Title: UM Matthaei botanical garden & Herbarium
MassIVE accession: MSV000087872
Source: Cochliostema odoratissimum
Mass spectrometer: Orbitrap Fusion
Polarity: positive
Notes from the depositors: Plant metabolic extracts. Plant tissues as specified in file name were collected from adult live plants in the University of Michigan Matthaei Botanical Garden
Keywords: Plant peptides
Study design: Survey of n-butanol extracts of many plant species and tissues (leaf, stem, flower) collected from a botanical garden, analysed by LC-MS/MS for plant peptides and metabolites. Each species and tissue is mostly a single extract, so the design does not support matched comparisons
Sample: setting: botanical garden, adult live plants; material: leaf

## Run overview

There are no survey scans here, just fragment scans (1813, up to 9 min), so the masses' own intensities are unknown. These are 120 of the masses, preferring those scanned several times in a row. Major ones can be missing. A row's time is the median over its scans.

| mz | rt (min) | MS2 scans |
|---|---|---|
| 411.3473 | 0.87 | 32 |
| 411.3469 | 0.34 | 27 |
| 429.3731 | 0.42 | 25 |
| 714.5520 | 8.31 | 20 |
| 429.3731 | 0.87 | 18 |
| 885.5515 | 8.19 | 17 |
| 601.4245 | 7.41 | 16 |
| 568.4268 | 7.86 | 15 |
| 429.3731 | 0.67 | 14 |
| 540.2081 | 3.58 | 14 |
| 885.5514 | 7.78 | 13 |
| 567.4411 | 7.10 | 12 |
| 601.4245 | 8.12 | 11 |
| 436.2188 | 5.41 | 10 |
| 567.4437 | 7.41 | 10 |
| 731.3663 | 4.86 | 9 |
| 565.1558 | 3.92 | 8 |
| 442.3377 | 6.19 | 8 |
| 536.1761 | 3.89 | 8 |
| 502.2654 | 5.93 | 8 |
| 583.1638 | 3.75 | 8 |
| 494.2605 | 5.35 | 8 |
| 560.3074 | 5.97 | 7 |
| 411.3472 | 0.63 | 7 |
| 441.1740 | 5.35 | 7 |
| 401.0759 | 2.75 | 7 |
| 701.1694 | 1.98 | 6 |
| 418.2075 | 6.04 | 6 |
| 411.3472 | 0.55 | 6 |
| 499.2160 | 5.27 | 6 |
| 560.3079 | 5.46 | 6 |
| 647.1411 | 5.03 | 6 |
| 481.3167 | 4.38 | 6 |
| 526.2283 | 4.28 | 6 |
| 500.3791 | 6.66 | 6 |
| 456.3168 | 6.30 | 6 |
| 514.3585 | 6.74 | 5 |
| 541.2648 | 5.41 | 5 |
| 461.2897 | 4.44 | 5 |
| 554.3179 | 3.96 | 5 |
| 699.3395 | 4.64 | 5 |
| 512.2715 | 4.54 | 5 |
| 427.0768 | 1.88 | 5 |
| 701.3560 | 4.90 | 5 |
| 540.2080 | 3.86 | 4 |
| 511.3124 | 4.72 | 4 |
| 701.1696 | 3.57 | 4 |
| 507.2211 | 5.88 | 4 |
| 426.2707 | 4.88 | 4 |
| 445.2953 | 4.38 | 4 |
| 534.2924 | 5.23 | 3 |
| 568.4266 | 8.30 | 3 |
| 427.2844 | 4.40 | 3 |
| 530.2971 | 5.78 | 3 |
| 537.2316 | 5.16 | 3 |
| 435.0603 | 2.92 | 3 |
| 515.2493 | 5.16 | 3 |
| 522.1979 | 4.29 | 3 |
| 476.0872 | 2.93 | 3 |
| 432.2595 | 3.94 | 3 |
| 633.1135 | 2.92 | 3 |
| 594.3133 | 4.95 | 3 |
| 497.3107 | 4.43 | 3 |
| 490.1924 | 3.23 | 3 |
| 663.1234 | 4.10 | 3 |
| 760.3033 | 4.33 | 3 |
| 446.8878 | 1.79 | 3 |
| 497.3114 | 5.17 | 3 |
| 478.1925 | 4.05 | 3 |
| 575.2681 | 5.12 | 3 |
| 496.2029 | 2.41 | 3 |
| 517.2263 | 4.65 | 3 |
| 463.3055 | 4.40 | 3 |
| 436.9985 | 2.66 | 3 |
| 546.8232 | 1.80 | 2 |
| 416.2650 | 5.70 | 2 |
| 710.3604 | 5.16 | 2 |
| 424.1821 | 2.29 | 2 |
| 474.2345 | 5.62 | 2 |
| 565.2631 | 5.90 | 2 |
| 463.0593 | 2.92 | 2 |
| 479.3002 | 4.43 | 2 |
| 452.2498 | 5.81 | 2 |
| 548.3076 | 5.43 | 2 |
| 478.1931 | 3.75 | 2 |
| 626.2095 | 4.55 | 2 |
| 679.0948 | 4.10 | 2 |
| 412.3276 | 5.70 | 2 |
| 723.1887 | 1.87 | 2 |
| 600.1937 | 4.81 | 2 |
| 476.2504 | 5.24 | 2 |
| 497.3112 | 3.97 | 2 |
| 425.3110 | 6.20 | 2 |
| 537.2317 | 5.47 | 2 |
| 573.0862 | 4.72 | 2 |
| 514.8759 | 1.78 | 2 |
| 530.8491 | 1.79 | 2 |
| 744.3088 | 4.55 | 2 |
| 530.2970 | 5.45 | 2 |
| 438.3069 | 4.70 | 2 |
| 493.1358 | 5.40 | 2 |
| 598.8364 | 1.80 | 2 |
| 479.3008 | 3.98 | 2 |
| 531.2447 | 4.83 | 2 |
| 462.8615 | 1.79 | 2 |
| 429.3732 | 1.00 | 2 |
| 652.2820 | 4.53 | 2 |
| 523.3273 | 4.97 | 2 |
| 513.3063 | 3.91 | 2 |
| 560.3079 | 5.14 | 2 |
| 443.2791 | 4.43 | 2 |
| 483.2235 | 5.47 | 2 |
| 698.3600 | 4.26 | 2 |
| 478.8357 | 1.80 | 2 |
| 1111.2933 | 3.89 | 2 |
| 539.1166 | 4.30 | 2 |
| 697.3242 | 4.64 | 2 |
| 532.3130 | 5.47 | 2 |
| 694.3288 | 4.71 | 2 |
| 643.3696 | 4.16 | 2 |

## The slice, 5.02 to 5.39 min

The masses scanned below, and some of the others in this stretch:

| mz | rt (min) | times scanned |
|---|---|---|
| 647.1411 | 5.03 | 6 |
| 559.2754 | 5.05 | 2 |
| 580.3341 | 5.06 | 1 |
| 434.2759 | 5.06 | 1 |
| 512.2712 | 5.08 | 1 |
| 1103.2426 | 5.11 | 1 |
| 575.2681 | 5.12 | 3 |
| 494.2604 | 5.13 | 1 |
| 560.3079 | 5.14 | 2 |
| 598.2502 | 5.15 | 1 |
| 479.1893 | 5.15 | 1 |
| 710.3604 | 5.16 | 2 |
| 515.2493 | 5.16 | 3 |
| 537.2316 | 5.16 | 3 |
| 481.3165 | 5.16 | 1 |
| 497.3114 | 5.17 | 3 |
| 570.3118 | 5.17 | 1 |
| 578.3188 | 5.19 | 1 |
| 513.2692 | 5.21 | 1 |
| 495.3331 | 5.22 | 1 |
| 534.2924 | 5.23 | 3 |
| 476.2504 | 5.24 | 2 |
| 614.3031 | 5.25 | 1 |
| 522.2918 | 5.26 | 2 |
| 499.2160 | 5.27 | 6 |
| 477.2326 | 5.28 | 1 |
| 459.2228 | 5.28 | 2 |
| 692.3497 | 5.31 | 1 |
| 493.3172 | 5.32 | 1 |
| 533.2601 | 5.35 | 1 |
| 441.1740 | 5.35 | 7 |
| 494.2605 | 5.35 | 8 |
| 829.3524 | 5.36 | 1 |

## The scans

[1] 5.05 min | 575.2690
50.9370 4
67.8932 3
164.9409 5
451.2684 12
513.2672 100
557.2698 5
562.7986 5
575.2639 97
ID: Candidate ion formulas, none certain: C27H43O13+, score 0.24. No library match.

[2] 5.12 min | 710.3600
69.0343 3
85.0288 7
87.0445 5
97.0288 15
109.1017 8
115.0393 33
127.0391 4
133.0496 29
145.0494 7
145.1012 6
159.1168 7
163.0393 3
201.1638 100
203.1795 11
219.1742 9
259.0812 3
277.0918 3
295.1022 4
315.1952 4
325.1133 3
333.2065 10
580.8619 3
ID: Ion C32H56NO16+, likely [M+NH4]+ of C32H52O16; structure open. Confidence 0.97.
Assigned peaks: m/z 85.0288 C4H5O2+ | m/z 87.0445 C4H7O2+ | m/z 97.0288 C5H5O2+ | m/z 109.1017 C8H13+ | m/z 115.0393 C5H7O3+ | m/z 127.0391 C6H7O3+ | m/z 133.0496 C5H9O4+ | m/z 145.0494 C6H9O4+ | m/z 145.1012 C11H13+ | m/z 159.1168 C12H15+ | m/z 201.1638 C15H21+ | m/z 203.1795 C15H23+ | m/z 219.1742 C15H23O+ | m/z 295.1022 C11H19O9+ | m/z 333.2065 C20H29O4+

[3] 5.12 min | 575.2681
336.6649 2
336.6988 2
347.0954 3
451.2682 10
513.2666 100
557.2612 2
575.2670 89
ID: Ion C25H44NaO13+, likely [M+Na]+ of C25H44O13; structure open. Another ion of the same compound would help confirm this. Confidence 0.92.
Assigned peaks: m/z 451.2682 C23H40NaO7+ | m/z 513.2666 C24H42NaO10+ loss of CH2O3 | m/z 575.2670 precursor

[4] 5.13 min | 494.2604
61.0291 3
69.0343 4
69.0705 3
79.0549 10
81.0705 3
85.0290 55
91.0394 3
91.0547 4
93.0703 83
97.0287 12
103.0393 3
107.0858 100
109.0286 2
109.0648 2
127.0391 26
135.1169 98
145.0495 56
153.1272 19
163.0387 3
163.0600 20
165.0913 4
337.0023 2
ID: Ion C22H40NO11+, likely [M+NH4]+ of C22H36O11; structure open. Confidence 0.99. Likely class: Prenol lipids.
Assigned peaks: m/z 79.0549 C6H7+ | m/z 85.0290 C4H5O2+ | m/z 93.0703 C7H9+ | m/z 97.0287 C5H5O2+ | m/z 107.0858 C8H11+ | m/z 127.0391 C6H7O3+ | m/z 135.1169 C10H15+ | m/z 145.0495 C6H9O4+ | m/z 153.1272 C10H17O+ | m/z 163.0600 C6H11O5+

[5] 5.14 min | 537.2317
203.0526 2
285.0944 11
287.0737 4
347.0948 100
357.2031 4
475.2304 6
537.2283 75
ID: Ion C25H38NaO11+, likely [M+Na]+ of C25H38O11; structure open. Confidence 0.99.
Assigned peaks: m/z 285.0944 C11H18NaO7+ | m/z 347.0948 C12H20NaO10+ | m/z 475.2304 C24H36NaO8+ loss of CH2O3 | m/z 537.2283 precursor
Chance of each structure for C25H38O11 [M+Na]+: CC1=CC(=O)CC(C)(C)C1C=CC(C)OC1OC(COC(=O)CC(C)(O)CC(=O)O)C(O)C(O)C1O (in silico) (0.10) | CC1=CC(=O)CC(C)(C)C1C=CC(C)OC1OC(CO)C(O)C(OC(=O)CC(C)(O)CC(=O)O)C1O (in silico) (0.06) | something else (0.84)

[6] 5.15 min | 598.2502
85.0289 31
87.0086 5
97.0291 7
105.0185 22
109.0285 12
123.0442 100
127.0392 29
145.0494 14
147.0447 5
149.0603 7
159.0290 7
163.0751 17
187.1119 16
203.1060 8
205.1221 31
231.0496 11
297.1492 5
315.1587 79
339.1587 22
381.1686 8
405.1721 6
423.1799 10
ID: Ion C28H40NO13+, likely [M+NH4]+ of C28H36O13; structure open. Confidence 0.99. Likely class: Diarylheptanoids.
Assigned peaks: m/z 85.0289 C4H5O2+ | m/z 87.0086 C3H3O3+ | m/z 97.0291 C5H5O2+ | m/z 105.0185 C3H5O4+ | m/z 109.0285 C6H5O2+ | m/z 123.0442 C7H7O2+ | m/z 127.0392 C6H7O3+ | m/z 145.0494 C6H9O4+ | m/z 147.0447 C9H7O2+ | m/z 149.0603 C9H9O2+ | m/z 159.0290 C6H7O5+ | m/z 163.0751 C10H11O2+ | m/z 187.1119 C13H15O+ | m/z 203.1060 C13H15O2+ | m/z 205.1221 C13H17O2+ | m/z 231.0496 C9H11O7+ | m/z 297.1492 C19H21O3+ | m/z 315.1587 C19H23O4+ | m/z 339.1587 C21H23O4+ | m/z 405.1721 C25H25O5+ | m/z 423.1799 C25H27O6+
Chance of each structure for C28H36O13 [M+NH4]+: O=C(O)CC(=O)OCC1OC(OC(CCCCc2ccc(O)c(O)c2)CCc2ccc(O)c(O)c2)C(O)C(O)C1O (in silico) (0.19) | something else (0.81)

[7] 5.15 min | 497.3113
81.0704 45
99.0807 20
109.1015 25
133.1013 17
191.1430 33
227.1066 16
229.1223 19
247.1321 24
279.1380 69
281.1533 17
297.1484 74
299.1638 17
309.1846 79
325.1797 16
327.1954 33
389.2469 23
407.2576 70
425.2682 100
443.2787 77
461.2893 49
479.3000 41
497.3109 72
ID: Ion C27H45O8+, likely [M+H]+ of C27H44O8; structure open. Confidence 0.95.
Assigned peaks: m/z 81.0704 C6H9+ | m/z 99.0807 C6H11O+ | m/z 109.1015 C8H13+ | m/z 133.1013 C10H13+ | m/z 191.1430 C13H19O+ | m/z 227.1066 C15H15O2+ | m/z 229.1223 C15H17O2+ | m/z 247.1321 C15H19O3+ | m/z 407.2576 C27H35O3+ | m/z 425.2682 C27H37O4+ | m/z 443.2787 C27H39O5+ loss of 3 H2O | m/z 461.2893 C27H41O6+ loss of 2 H2O | m/z 479.3000 C27H43O7+ loss of H2O | m/z 497.3109 precursor

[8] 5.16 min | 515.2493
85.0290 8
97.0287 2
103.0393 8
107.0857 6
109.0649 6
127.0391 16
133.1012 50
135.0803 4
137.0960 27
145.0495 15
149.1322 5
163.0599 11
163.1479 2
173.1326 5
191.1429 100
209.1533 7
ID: Elutes with scan 5, and together they fit one molecule, C25H38O11, as [M+Na]+ there and [M+H]+ here. So this ion is probably C25H39O11+.
Assigned peaks: m/z 85.0290 C4H5O2+ | m/z 103.0393 C4H7O3+ | m/z 107.0857 C8H11+ | m/z 109.0649 C7H9O+ | m/z 127.0391 C6H7O3+ | m/z 133.1012 C10H13+ | m/z 135.0803 C9H11O+ | m/z 137.0960 C9H13O+ | m/z 145.0495 C6H9O4+ | m/z 149.1322 C11H17+ | m/z 163.0599 C6H11O5+ | m/z 173.1326 C13H17+ | m/z 191.1429 C13H19O+ | m/z 209.1533 C13H21O2+

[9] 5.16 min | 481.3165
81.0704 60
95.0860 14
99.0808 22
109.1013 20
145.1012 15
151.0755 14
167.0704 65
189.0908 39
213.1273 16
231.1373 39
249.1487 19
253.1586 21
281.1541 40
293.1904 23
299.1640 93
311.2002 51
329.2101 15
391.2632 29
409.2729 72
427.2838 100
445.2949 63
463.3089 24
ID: Precursor loses 2 H2O to 445.2949, 3 H2O to 427.2838. Fragments with one fitting formula: 145.1012 C11H13+, 109.1013 C8H13+, 99.0808 C6H11O+, 95.0860 C7H11+, 81.0704 C6H9+. No confident formula. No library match. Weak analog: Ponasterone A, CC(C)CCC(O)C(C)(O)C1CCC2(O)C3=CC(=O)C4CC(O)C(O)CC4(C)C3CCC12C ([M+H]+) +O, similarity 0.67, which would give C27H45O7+.

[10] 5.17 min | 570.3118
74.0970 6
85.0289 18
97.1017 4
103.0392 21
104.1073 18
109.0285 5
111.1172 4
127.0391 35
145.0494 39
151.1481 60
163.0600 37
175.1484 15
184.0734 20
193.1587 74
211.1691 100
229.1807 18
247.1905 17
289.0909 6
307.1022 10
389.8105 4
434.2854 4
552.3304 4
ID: Elutes with scan 3, and the two masses fit one molecule, C25H44O13, as [M+Na]+ there and [M+NH4]+ here. So this ion is probably C25H48NO13+.
Assigned peaks: m/z 85.0289 C4H5O2+ | m/z 103.0392 C4H7O3+ | m/z 109.0285 C6H5O2+ | m/z 127.0391 C6H7O3+ | m/z 145.0494 C6H9O4+ | m/z 151.1481 C11H19+ | m/z 163.0600 C6H11O5+ | m/z 175.1484 C13H19+ | m/z 193.1587 C13H21O+ | m/z 211.1691 C13H23O2+ | m/z 229.1807 C13H25O3+ | m/z 247.1905 C13H27O4+ | m/z 289.0909 C12H17O8+ | m/z 307.1022 C12H19O9+

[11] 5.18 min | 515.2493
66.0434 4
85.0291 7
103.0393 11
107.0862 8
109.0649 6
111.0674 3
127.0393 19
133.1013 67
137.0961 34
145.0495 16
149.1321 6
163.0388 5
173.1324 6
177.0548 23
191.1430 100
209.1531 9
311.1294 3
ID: Comes out with scan 5, and together they fit one molecule, C25H38O11, as [M+Na]+ there and [M+H]+ here. The ion is then C25H39O11+.
Assigned peaks: m/z 85.0291 C4H5O2+ | m/z 103.0393 C4H7O3+ | m/z 107.0862 C8H11+ | m/z 109.0649 C7H9O+ | m/z 127.0393 C6H7O3+ | m/z 133.1013 C10H13+ | m/z 137.0961 C9H13O+ | m/z 145.0495 C6H9O4+ | m/z 149.1321 C11H17+ | m/z 163.0388 C9H7O3+ | m/z 173.1324 C13H17+ | m/z 177.0548 C10H9O3+ | m/z 191.1430 C13H19O+ | m/z 209.1531 C13H21O2+

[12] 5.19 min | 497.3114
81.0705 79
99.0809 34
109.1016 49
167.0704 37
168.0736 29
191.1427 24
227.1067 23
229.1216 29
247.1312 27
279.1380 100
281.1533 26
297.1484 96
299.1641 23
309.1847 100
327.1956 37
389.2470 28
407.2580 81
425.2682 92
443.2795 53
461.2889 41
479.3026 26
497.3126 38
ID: Ion C27H45O8+, likely [M+H]+ of C27H44O8; structure open. Confidence 0.95. Likely class: Steroids and steroid derivatives.
Assigned peaks: m/z 81.0705 C6H9+ | m/z 99.0809 C6H11O+ | m/z 109.1016 C8H13+ | m/z 167.0704 C9H11O3+ | m/z 191.1427 C13H19O+ | m/z 227.1067 C15H15O2+ | m/z 229.1216 C15H17O2+ | m/z 407.2580 C27H35O3+ | m/z 425.2682 C27H37O4+ | m/z 443.2795 C27H39O5+ loss of 3 H2O | m/z 461.2889 C27H41O6+ loss of 2 H2O | m/z 479.3026 C27H43O7+ loss of H2O | m/z 497.3126 precursor

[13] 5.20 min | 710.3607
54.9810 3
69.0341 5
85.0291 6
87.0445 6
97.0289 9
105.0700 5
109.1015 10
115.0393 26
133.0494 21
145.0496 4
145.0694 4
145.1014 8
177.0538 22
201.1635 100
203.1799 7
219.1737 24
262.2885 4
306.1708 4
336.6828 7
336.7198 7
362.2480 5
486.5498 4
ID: Ion C32H56NO16+, likely [M+NH4]+ of C32H52O16; structure open. Confidence 0.97. Likely class: Prenol lipids.
Assigned peaks: m/z 69.0341 C4H5O+ | m/z 85.0291 C4H5O2+ | m/z 87.0445 C4H7O2+ | m/z 97.0289 C5H5O2+ | m/z 105.0700 C8H9+ | m/z 109.1015 C8H13+ | m/z 115.0393 C5H7O3+ | m/z 133.0494 C5H9O4+ | m/z 145.0496 C6H9O4+ | m/z 145.1014 C11H13+ | m/z 201.1635 C15H21+ | m/z 203.1799 C15H23+ | m/z 219.1737 C15H23O+ | m/z 362.2480 C25H32NO+

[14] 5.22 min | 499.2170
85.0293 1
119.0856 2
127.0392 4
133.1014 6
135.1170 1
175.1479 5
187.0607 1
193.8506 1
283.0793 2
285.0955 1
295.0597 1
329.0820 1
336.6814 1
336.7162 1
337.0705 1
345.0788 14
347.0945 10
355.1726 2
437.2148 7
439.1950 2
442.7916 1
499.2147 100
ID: Ion C22H36NaO11+, likely [M+Na]+ of C22H36O11; structure open. A better scan would help confirm this. Confidence 0.92.
Assigned peaks: m/z 85.0293 C4H5O2+ | m/z 119.0856 C9H11+ | m/z 127.0392 C6H7O3+ | m/z 133.1014 C10H13+ | m/z 135.1170 C10H15+ | m/z 175.1479 C13H19+ | m/z 187.0607 C8H11O5+ | m/z 283.0793 C11H16NaO7+ | m/z 285.0955 C11H18NaO7+ | m/z 345.0788 C12H18NaO10+ | m/z 347.0945 C12H20NaO10+ | m/z 355.1726 C16H28NaO7+ | m/z 437.2148 C21H34NaO8+ loss of CH2O3 | m/z 439.1950 C20H32NaO9+ loss of C2H4O2 | m/z 499.2147 precursor
Chance of each structure for C22H36O11 [M+Na]+: C=CC(C)(CCC=C(C)CO)OC1OC(COC(=O)CC(C)(O)CC(=O)O)C(O)C(O)C1O (in silico) (0.12) | something else (0.88)

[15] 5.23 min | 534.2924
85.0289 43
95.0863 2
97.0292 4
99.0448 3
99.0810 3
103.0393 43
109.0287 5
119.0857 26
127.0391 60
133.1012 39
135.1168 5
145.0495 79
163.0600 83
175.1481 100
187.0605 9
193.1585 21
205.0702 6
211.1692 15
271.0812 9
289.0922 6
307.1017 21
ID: Ion C25H44NO11+, likely [M+NH4]+ of C25H40O11; structure open. Confidence 1.00. Likely class: Saccharolipids.
Assigned peaks: m/z 85.0289 C4H5O2+ | m/z 103.0393 C4H7O3+ | m/z 109.0287 C6H5O2+ | m/z 119.0857 C9H11+ | m/z 127.0391 C6H7O3+ | m/z 133.1012 C10H13+ | m/z 135.1168 C10H15+ | m/z 145.0495 C6H9O4+ | m/z 163.0600 C6H11O5+ | m/z 175.1481 C13H19+ | m/z 187.0605 C8H11O5+ | m/z 193.1585 C13H21O+ | m/z 205.0702 C8H13O6+ | m/z 211.1692 C13H23O2+ | m/z 271.0812 C12H15O7+ | m/z 289.0922 C12H17O8+ | m/z 307.1017 C12H19O9+

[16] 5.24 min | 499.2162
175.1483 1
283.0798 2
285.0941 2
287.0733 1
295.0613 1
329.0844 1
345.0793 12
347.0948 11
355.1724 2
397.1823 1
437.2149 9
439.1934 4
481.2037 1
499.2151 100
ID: Ion C22H36NaO11+, likely [M+Na]+ of C22H36O11; structure open. Confidence 0.97.
Assigned peaks: m/z 175.1483 C13H19+ | m/z 283.0798 C11H16NaO7+ | m/z 285.0941 C11H18NaO7+ | m/z 287.0733 C10H16NaO8+ | m/z 329.0844 C12H18NaO9+ | m/z 345.0793 C12H18NaO10+ | m/z 347.0948 C12H20NaO10+ | m/z 355.1724 C16H28NaO7+ | m/z 397.1823 C18H30NaO8+ | m/z 437.2149 C21H34NaO8+ loss of CH2O3 | m/z 439.1934 C20H32NaO9+ loss of C2H4O2 | m/z 481.2037 C22H34NaO10+ loss of H2O | m/z 499.2151 precursor
Chance of each structure for C22H36O11 [M+Na]+: C=CC(C)(CCC=C(C)CO)OC1OC(COC(=O)CC(C)(O)CC(=O)O)C(O)C(O)C1O (in silico) (0.14) | something else (0.86)

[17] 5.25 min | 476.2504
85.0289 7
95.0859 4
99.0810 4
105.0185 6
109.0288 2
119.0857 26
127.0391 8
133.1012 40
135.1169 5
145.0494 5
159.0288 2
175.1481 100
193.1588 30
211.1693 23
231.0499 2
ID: Ion C22H38NO10+, likely [M+NH4]+ of C22H34O10; structure open. Confidence 0.94.
Assigned peaks: m/z 85.0289 C4H5O2+ | m/z 105.0185 C3H5O4+ | m/z 119.0857 C9H11+ | m/z 127.0391 C6H7O3+ | m/z 133.1012 C10H13+ | m/z 135.1169 C10H15+ | m/z 145.0494 C6H9O4+ | m/z 175.1481 C13H19+ | m/z 193.1588 C13H21O+ | m/z 211.1693 C13H23O2+
Chance of each structure for C22H34O10 [M+NH4]+: CC1=CC(=O)CC(C)(C)C1CCC(C)OC1OC(COC(=O)CC(=O)O)C(O)C(O)C1O (0.38) | CC(=O)CCC1=C(C)CC(OC2OC(COC(=O)CC(=O)O)C(O)C(O)C2O)CC1(C)C (in silico) (0.04) | something else (0.58)

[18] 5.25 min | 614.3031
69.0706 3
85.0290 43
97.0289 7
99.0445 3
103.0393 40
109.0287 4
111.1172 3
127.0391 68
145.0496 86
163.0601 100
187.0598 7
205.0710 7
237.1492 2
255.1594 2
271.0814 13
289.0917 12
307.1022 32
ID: Ion C26H48NO15+, likely [M+NH4]+ of C26H44O15; structure open. Confidence 0.99.
Assigned peaks: m/z 85.0290 C4H5O2+ | m/z 97.0289 C5H5O2+ | m/z 103.0393 C4H7O3+ | m/z 109.0287 C6H5O2+ | m/z 127.0391 C6H7O3+ | m/z 145.0496 C6H9O4+ | m/z 163.0601 C6H11O5+ | m/z 187.0598 C8H11O5+ | m/z 205.0710 C8H13O6+ | m/z 271.0814 C12H15O7+ | m/z 289.0917 C12H17O8+ | m/z 307.1022 C12H19O9+

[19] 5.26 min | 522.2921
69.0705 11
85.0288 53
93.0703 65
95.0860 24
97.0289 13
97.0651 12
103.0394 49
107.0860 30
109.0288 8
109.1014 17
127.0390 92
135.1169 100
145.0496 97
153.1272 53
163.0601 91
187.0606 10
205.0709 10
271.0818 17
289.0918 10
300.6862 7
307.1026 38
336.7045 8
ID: Ion C24H44NO11+, likely [M+NH4]+ of C24H40O11; structure open. Confidence 0.99.
Assigned peaks: m/z 69.0705 C5H9+ | m/z 85.0288 C4H5O2+ | m/z 93.0703 C7H9+ | m/z 95.0860 C7H11+ | m/z 97.0289 C5H5O2+ | m/z 97.0651 C6H9O+ | m/z 103.0394 C4H7O3+ | m/z 107.0860 C8H11+ | m/z 109.0288 C6H5O2+ | m/z 109.1014 C8H13+ | m/z 127.0390 C6H7O3+ | m/z 135.1169 C10H15+ | m/z 145.0496 C6H9O4+ | m/z 153.1272 C10H17O+ | m/z 163.0601 C6H11O5+ | m/z 187.0606 C8H11O5+ | m/z 205.0709 C8H13O6+ | m/z 271.0818 C12H15O7+ | m/z 289.0918 C12H17O8+ | m/z 307.1026 C12H19O9+

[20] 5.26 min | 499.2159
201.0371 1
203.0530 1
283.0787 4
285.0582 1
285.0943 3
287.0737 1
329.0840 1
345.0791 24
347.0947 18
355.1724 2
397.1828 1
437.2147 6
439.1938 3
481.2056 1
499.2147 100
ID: Ion C22H36NaO11+, likely [M+Na]+ of C22H36O11; structure open. Confidence 0.99.
Assigned peaks: m/z 283.0787 C11H16NaO7+ | m/z 285.0943 C11H18NaO7+ | m/z 287.0737 C10H16NaO8+ | m/z 345.0791 C12H18NaO10+ | m/z 347.0947 C12H20NaO10+ | m/z 355.1724 C16H28NaO7+ | m/z 437.2147 C21H34NaO8+ loss of CH2O3 | m/z 439.1938 C20H32NaO9+ loss of C2H4O2 | m/z 499.2147 precursor
Chance of each structure for C22H36O11 [M+Na]+: C=CC(C)(CCC=C(C)CO)OC1OC(COC(=O)CC(C)(O)CC(=O)O)C(O)C(O)C1O (in silico) (0.14) | something else (0.86)

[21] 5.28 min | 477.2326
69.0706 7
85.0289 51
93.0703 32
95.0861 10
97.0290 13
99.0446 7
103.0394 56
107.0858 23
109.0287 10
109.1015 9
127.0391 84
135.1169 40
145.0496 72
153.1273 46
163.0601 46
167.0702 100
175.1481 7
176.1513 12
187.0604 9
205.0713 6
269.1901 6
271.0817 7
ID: Appears at about the same time as scan 14, and the two masses fit one molecule, C22H36O11, as [M+Na]+ there and [M+H]+ here. The ion is then C22H37O11+.
Assigned peaks: m/z 69.0706 C5H9+ | m/z 85.0289 C4H5O2+ | m/z 93.0703 C7H9+ | m/z 95.0861 C7H11+ | m/z 97.0290 C5H5O2+ | m/z 99.0446 C5H7O2+ | m/z 103.0394 C4H7O3+ | m/z 107.0858 C8H11+ | m/z 109.0287 C6H5O2+ | m/z 109.1015 C8H13+ | m/z 127.0391 C6H7O3+ | m/z 135.1169 C10H15+ | m/z 145.0496 C6H9O4+ | m/z 153.1273 C10H17O+ | m/z 163.0601 C6H11O5+ | m/z 167.0702 C9H11O3+ | m/z 175.1481 C13H19+ | m/z 187.0604 C8H11O5+ | m/z 205.0713 C8H13O6+ | m/z 269.1901 C19H25O+ | m/z 271.0817 C12H15O7+

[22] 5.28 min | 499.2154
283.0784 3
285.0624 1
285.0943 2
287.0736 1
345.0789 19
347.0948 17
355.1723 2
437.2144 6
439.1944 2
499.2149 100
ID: Ion C22H36NaO11+, likely [M+Na]+ of C22H36O11; structure open. Confidence 0.99.
Assigned peaks: m/z 283.0784 C11H16NaO7+ | m/z 285.0943 C11H18NaO7+ | m/z 287.0736 C10H16NaO8+ | m/z 345.0789 C12H18NaO10+ | m/z 347.0948 C12H20NaO10+ | m/z 355.1723 C16H28NaO7+ | m/z 437.2144 C21H34NaO8+ loss of CH2O3 | m/z 439.1944 C20H32NaO9+ loss of C2H4O2 | m/z 499.2149 precursor
Chance of each structure for C22H36O11 [M+Na]+: C=CC(C)(CCC=C(C)CO)OC1OC(COC(=O)CC(C)(O)CC(=O)O)C(O)C(O)C1O (in silico) (0.14) | something else (0.86)

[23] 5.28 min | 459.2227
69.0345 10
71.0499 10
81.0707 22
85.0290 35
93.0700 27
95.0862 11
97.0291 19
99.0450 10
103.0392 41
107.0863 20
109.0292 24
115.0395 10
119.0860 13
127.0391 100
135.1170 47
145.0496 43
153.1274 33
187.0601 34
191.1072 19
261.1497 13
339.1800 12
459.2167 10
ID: Elutes with scan 17, and the two masses fit one molecule, C22H34O10, as [M+NH4]+ there and [M+H]+ here. That would make the ion C22H35O10+.
Assigned peaks: m/z 69.0345 C4H5O+ | m/z 71.0499 C4H7O+ | m/z 81.0707 C6H9+ | m/z 85.0290 C4H5O2+ | m/z 93.0700 C7H9+ | m/z 95.0862 C7H11+ | m/z 97.0291 C5H5O2+ | m/z 99.0450 C5H7O2+ | m/z 103.0392 C4H7O3+ | m/z 107.0863 C8H11+ | m/z 109.0292 C6H5O2+ | m/z 115.0395 C5H7O3+ | m/z 119.0860 C9H11+ | m/z 127.0391 C6H7O3+ | m/z 135.1170 C10H15+ | m/z 145.0496 C6H9O4+ | m/z 153.1274 C10H17O+ | m/z 187.0601 C8H11O5+ | m/z 191.1072 C12H15O2+ | m/z 261.1497 C16H21O3+ | m/z 339.1800 C18H27O6+

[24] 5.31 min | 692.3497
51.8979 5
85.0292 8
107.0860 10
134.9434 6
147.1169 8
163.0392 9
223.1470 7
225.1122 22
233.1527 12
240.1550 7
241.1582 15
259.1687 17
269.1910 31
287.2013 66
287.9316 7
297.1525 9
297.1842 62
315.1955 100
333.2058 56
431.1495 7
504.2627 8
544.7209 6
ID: Ion C32H54NO15+, likely [M+NH4]+ of C32H50O15; structure open. Confidence 0.76.
Assigned peaks: m/z 85.0292 C4H5O2+ | m/z 107.0860 C8H11+ | m/z 147.1169 C11H15+ | m/z 163.0392 C9H7O3+ | m/z 225.1122 C12H17O4+ | m/z 233.1527 C15H21O2+ | m/z 241.1582 C17H21O+ | m/z 259.1687 C17H23O2+ | m/z 269.1910 C19H25O+ | m/z 287.2013 C19H27O2+ | m/z 297.1842 C20H25O2+ | m/z 315.1955 C20H27O3+ | m/z 333.2058 C20H29O4+

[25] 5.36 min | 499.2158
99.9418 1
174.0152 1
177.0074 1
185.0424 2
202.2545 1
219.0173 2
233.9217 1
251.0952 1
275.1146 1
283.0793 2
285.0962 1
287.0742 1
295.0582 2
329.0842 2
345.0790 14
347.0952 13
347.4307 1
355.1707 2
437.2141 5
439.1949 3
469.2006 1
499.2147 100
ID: Ion C22H36NaO11+, likely [M+Na]+ of C22H36O11; structure open. Confidence 0.95.
Assigned peaks: m/z 185.0424 C6H10NaO5+ | m/z 283.0793 C11H16NaO7+ | m/z 287.0742 C10H16NaO8+ | m/z 329.0842 C12H18NaO9+ | m/z 345.0790 C12H18NaO10+ | m/z 347.0952 C12H20NaO10+ | m/z 437.2141 C21H34NaO8+ loss of CH2O3 | m/z 439.1949 C20H32NaO9+ loss of C2H4O2 | m/z 499.2147 precursor
Chance of each structure for C22H36O11 [M+Na]+: C=CC(C)(CCC=C(C)CO)OC1OC(COC(=O)CC(C)(O)CC(=O)O)C(O)C(O)C1O (in silico) (0.14) | something else (0.86)

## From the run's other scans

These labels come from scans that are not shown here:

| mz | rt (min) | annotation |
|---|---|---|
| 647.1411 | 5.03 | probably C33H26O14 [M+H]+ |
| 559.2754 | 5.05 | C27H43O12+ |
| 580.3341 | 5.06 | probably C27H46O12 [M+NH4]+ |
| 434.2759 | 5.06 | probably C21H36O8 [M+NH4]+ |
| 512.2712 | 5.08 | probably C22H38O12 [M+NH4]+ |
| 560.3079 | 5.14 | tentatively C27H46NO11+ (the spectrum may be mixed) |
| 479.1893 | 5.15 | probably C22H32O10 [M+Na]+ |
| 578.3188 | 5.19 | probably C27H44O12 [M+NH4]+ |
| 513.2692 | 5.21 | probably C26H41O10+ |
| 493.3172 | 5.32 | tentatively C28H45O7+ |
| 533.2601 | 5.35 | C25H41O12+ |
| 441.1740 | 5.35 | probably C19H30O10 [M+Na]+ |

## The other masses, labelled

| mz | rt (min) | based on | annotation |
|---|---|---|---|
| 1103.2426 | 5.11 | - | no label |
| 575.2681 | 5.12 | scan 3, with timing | probably [M+Na]+ of the molecule that gives 570.3118 (C25H44O13) |
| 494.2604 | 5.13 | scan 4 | probably C22H36O11 [M+NH4]+ |
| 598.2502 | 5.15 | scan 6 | probably C28H36O13 [M+NH4]+ |
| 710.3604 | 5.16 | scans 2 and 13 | probably C32H52O16 [M+NH4]+ |
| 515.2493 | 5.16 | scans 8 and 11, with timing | probably [M+H]+ of the molecule that gives 537.2316 (C25H38O11) |
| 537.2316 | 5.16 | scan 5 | probably C25H38O11 [M+Na]+ |
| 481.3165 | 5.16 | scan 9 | no label |
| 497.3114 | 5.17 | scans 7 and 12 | probably C27H44O8 [M+H]+ |
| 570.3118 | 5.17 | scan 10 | probably C25H44O13 [M+NH4]+ |
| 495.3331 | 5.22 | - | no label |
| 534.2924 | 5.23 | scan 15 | probably C25H40O11 [M+NH4]+ |
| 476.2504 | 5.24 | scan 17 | probably C22H34O10 [M+NH4]+ |
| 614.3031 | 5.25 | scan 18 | probably C26H44O15 [M+NH4]+ |
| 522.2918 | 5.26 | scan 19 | probably C24H40O11 [M+NH4]+ |
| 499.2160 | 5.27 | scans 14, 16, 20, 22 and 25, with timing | probably [M+Na]+ of the molecule that gives 477.2326 (C22H36O11) |
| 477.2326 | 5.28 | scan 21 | probably C22H36O11 [M+H]+ |
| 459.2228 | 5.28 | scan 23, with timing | probably [M+H]+ of the molecule that gives 476.2504 (C22H34O10) |
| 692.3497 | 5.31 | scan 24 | probably C32H50O15 [M+NH4]+ |
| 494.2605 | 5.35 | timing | probably [M+NH4]+ of the molecule that gives 477.2326 (C22H36O11) |
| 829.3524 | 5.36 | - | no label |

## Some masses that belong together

- At 5.16 min, 2 masses probably come from one molecule, C25H38O11: 537.2316 [M+Na]+ and 515.2493 [M+H]+.
- At 5.17 min, 2 masses probably come from one molecule, C25H44O13: 570.3118 [M+NH4]+ and 575.2681 [M+Na]+.
- At 5.24 min, 2 masses probably come from one molecule, C22H34O10: 476.2504 [M+NH4]+ and 459.2228 [M+H]+.
- At 5.28 min, 3 masses probably come from one molecule, C22H36O11: 477.2326 [M+H]+, 499.2160 [M+Na]+ and 494.2605 [M+NH4]+.